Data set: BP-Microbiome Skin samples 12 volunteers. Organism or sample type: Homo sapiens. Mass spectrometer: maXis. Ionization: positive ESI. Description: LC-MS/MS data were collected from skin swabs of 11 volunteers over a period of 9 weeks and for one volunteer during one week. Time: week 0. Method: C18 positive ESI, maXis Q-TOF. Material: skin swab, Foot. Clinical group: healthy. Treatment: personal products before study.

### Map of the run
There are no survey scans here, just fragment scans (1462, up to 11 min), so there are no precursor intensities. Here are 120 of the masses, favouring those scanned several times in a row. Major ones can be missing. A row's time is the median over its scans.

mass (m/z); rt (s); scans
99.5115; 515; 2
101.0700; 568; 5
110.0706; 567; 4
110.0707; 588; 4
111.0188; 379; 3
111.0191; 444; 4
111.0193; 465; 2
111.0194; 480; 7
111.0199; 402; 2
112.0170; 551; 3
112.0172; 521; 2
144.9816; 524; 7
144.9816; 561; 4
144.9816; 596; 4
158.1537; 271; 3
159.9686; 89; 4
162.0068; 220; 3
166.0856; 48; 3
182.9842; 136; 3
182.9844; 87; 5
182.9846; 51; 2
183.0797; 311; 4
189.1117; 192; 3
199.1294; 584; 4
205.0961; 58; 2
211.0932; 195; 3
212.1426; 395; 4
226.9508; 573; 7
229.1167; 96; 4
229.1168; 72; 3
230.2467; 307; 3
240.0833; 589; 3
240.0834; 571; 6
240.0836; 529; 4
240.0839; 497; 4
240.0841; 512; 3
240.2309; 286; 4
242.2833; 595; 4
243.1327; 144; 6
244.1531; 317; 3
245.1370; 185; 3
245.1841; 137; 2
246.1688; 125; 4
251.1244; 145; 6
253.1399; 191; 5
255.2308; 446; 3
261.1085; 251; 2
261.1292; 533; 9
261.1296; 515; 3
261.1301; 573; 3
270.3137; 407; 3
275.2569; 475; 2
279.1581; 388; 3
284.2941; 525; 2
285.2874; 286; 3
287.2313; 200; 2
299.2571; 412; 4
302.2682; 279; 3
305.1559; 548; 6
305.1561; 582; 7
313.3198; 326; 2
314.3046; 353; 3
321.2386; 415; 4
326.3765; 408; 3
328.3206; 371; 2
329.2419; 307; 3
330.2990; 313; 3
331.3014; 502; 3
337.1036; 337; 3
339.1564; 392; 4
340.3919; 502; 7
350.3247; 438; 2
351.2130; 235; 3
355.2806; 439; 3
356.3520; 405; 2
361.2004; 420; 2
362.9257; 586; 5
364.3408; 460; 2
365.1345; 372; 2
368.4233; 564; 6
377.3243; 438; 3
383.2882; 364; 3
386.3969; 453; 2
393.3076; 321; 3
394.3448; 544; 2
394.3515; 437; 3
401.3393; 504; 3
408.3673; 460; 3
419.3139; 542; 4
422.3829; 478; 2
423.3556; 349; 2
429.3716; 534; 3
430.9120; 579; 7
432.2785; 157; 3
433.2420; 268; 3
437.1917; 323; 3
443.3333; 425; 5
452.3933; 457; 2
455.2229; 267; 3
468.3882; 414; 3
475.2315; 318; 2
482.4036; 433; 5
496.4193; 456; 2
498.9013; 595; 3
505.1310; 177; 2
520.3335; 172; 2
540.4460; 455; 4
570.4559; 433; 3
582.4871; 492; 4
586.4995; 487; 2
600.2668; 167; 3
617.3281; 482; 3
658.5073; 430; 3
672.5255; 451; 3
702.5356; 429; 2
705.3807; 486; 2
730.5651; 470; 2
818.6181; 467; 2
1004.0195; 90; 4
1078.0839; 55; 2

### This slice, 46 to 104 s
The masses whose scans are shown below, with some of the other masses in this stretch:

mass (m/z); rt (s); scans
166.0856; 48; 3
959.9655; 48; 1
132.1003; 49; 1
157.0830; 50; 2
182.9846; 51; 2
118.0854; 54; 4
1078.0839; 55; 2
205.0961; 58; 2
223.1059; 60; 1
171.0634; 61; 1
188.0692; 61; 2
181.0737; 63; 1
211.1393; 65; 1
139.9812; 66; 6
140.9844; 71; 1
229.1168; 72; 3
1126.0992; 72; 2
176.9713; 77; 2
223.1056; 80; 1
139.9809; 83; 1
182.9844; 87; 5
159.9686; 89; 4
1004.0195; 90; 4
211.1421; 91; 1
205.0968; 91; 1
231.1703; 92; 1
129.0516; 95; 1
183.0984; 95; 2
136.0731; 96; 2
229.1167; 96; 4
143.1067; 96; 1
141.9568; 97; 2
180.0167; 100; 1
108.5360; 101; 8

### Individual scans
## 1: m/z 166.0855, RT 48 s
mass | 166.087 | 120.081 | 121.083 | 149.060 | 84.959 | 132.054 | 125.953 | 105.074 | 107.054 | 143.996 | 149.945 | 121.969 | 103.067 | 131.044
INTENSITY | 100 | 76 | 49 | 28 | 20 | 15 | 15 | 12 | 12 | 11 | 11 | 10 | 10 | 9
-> Likely formula C9H11NO2 ([M+H]+, ion C9H12NO2+).

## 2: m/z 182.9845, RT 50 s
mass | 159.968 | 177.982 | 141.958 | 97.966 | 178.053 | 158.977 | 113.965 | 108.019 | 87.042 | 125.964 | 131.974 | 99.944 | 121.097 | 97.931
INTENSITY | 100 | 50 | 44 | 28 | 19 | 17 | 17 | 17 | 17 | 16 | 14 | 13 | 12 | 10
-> Likely inorganic or metal-containing ion.

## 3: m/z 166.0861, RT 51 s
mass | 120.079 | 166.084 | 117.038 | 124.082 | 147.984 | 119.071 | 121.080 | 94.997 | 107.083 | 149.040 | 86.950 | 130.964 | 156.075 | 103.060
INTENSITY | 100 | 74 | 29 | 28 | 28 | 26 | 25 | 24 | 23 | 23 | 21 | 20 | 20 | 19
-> Ion formula C9H12NO2+; adduct and structure open. Much of the strong signal is not assigned to this ion.

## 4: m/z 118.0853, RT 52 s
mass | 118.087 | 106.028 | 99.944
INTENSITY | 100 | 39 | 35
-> Ion formula C5H12NO2+; adduct and structure open. This scan alone may not settle the call.

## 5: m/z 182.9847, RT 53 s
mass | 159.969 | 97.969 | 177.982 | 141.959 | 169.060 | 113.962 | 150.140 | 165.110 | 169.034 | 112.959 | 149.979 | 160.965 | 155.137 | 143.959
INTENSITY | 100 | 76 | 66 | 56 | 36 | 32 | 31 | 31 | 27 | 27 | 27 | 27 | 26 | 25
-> Likely inorganic or metal-containing ion. This scan alone may not settle the call.

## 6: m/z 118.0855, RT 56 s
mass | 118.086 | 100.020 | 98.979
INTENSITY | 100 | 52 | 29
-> Ion formula probably C5H12NO2+. This scan alone may not settle the call.

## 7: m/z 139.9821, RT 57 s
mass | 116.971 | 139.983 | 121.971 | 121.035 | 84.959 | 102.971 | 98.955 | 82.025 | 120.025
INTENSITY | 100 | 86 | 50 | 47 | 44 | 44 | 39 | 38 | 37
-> Likely inorganic or metal-containing ion. This scan alone may not settle the call.

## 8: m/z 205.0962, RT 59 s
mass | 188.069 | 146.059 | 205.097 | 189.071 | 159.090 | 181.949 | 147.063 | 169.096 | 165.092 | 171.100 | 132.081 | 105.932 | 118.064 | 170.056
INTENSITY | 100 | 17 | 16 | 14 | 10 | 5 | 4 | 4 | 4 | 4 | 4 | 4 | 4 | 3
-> Tentatively Tryptophan, NC(Cc1c[nH]c2ccccc12)C(=O)O (C11H12N2O2, [M+H]+). This scan alone may not settle the call.
Fragment ions: m/z 146.059 C9H8NO+ | m/z 188.069 C11H10NO2+ | m/z 205.097 C11H13N2O2+ (precursor)
Ranked candidates for C11H12N2O2 [M+H]+: Tryptophan, NC(Cc1c[nH]c2ccccc12)C(=O)O 0.60 | 2-(1H-indol-3-ylmethylamino)acetic acid, O=C(O)CNCc1c[nH]c2ccccc12 0.16 | not listed 0.24

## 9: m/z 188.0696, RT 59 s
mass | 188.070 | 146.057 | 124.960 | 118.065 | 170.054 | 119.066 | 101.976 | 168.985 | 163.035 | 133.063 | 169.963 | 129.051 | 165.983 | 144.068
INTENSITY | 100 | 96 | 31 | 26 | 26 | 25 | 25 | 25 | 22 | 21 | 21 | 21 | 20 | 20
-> Comes out with scan 8, and together they fit one molecule, C11H12N2O2, as [M+H]+ there and [M+H-NH3]+ here. The ion is then C11H10NO2+.

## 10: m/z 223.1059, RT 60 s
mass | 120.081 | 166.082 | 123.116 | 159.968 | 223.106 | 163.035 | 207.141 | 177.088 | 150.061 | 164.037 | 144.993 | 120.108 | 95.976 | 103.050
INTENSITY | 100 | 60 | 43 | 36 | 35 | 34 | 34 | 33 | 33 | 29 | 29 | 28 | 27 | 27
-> Ion formula probably C11H15N2O3+. This scan alone may not settle the call. Much of the strong signal is not assigned to this ion.

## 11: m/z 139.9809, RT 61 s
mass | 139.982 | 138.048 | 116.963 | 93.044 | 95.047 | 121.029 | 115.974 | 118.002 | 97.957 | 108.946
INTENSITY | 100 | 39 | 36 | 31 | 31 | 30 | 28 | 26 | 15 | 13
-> Likely inorganic or metal-containing ion. This scan alone may not settle the call.

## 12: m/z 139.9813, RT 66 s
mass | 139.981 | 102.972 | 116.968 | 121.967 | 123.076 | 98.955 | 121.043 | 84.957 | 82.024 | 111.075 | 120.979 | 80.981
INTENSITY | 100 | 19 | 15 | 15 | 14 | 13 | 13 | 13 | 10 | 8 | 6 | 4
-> Likely inorganic or metal-containing ion.

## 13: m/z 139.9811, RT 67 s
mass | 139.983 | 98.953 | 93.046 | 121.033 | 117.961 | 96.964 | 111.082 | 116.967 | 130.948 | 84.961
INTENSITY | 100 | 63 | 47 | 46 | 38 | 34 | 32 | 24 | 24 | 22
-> Likely inorganic or metal-containing ion. This scan alone may not settle the call.

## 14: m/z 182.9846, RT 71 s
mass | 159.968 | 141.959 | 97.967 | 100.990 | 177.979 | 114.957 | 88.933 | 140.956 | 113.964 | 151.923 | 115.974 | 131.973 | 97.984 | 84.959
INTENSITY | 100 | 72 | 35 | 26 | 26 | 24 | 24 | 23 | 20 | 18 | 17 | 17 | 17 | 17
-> Likely inorganic or metal-containing ion. This scan alone may not settle the call.

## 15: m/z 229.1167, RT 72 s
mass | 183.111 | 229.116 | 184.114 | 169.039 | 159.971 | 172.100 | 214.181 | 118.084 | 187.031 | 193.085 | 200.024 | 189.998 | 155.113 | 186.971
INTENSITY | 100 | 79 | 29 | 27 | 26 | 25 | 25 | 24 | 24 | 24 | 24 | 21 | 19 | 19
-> Ion formula C10H17N2O4+; adduct and structure open. This scan alone may not settle the call. Much of the strong signal is not assigned to this ion.

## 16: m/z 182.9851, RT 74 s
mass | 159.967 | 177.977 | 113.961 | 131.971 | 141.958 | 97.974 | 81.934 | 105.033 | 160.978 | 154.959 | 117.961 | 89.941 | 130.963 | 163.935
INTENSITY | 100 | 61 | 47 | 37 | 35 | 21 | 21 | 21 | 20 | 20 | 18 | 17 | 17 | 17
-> Likely inorganic or metal-containing ion. This scan alone may not settle the call.

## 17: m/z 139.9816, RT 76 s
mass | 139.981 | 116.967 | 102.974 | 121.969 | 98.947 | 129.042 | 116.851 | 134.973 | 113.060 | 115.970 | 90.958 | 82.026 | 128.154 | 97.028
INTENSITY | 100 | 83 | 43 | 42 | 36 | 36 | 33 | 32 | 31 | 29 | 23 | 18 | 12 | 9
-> Likely inorganic or metal-containing ion. This scan alone may not settle the call.

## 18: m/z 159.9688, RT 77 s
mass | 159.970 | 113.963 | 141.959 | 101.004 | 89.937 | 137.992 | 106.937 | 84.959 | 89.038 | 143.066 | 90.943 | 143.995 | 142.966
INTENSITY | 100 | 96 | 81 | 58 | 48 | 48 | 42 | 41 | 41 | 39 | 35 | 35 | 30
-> Ion formula probably C4H2NO4S+. This scan alone may not settle the call.

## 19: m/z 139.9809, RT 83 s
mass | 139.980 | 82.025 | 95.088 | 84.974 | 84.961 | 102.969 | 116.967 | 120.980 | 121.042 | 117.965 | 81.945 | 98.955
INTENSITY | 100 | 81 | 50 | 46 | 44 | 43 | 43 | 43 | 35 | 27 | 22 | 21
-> Likely inorganic or metal-containing ion. This scan alone may not settle the call.

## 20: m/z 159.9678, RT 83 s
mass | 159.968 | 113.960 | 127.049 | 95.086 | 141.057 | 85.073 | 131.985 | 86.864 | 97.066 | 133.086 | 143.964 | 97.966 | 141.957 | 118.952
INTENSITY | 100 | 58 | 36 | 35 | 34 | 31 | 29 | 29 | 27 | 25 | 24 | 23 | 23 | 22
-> Likely inorganic or metal-containing ion. This scan alone may not settle the call.

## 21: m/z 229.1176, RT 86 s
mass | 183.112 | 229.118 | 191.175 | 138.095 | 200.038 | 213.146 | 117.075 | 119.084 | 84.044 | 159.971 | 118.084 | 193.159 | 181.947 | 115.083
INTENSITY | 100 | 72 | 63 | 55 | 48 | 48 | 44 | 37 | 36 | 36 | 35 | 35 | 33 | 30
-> Ion formula C10H17N2O4+; adduct and structure open. This scan alone may not settle the call. Much of the strong signal is not assigned to this ion.

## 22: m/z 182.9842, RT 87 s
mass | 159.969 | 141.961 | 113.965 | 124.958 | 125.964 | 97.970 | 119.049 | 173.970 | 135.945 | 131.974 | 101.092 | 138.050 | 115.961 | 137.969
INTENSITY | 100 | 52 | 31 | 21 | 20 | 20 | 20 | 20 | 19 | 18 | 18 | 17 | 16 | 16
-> Likely inorganic or metal-containing ion. This scan alone may not settle the call.

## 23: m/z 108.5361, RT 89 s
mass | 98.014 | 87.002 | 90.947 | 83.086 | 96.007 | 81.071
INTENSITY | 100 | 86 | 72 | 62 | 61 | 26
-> Likely inorganic or metal-containing ion. This scan alone may not settle the call.

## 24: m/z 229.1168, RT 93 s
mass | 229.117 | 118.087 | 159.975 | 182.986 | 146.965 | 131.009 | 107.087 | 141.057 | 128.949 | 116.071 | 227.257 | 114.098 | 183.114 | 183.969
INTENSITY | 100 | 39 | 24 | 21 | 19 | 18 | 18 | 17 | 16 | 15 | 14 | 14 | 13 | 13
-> Ion formula C10H17N2O4+; adduct and structure open. This scan alone may not settle the call.

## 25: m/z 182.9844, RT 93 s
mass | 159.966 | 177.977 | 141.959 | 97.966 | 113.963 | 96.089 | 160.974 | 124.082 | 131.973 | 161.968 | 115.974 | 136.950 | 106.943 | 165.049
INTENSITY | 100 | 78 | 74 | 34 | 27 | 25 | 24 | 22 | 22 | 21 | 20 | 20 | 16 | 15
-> Likely inorganic or metal-containing ion.

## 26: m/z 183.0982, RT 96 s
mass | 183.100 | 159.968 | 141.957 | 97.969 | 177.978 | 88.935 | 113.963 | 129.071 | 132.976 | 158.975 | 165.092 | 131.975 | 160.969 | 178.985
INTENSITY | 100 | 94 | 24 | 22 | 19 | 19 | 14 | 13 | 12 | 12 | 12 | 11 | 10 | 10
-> Likely inorganic or metal-containing ion.

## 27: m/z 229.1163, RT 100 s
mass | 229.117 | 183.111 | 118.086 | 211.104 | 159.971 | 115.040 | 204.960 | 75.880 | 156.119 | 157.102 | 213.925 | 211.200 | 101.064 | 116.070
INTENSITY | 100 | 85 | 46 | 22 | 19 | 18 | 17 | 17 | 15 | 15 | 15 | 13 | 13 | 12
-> Ion formula C10H17N2O4+; adduct and structure open. This scan alone may not settle the call.

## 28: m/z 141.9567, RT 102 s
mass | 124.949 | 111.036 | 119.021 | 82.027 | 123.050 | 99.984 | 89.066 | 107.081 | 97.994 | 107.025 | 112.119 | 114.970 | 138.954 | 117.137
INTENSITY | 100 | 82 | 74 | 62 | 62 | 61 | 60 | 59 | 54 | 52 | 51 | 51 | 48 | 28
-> Unknown.

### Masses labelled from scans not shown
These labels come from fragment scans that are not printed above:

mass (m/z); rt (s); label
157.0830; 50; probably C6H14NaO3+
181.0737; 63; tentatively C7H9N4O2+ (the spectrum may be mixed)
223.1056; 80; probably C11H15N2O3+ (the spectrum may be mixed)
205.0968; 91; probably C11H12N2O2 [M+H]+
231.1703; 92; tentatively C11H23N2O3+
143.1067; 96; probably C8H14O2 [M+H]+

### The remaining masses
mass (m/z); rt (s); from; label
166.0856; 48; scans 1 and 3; probably C9H11NO2 [M+H]+
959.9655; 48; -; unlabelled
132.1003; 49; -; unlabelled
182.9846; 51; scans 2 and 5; probably an inorganic or metal-containing ion
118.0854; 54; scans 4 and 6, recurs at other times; probably C5H12NO2+ (perhaps background, or a peak's tail)
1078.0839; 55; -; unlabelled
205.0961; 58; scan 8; tentatively Tryptophan, C11H12N2O2 [M+H]+
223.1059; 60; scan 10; tentatively C11H15N2O3+ (the spectrum may be mixed)
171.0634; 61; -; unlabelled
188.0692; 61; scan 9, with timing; probably [M+H-NH3]+ of the molecule that gives 205.0961 (tentatively Tryptophan)
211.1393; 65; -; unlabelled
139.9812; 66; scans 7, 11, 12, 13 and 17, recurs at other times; probably an inorganic or metal-containing ion (perhaps background, or a peak's tail)
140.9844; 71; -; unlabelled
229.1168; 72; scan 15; probably C10H17N2O4+ (the spectrum may be mixed)
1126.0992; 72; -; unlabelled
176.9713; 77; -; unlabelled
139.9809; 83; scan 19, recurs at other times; probably an inorganic or metal-containing ion (perhaps background, or a peak's tail)
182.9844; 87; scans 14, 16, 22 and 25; probably an inorganic or metal-containing ion
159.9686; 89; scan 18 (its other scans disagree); tentatively C4H2NO4S+
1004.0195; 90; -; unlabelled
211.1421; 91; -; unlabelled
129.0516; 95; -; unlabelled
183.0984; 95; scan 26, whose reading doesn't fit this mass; unlabelled
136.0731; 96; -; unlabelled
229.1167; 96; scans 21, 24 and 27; probably C10H17N2O4+ (the spectrum may be mixed)
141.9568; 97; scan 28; unlabelled
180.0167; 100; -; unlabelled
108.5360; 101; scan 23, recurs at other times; probably an inorganic or metal-containing ion (perhaps background, or a peak's tail)

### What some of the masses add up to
- At 58 s, 2 masses probably come from one molecule, tentatively Tryptophan (C11H12N2O2): 205.0961 [M+H]+ and 188.0692 [M+H-NH3]+.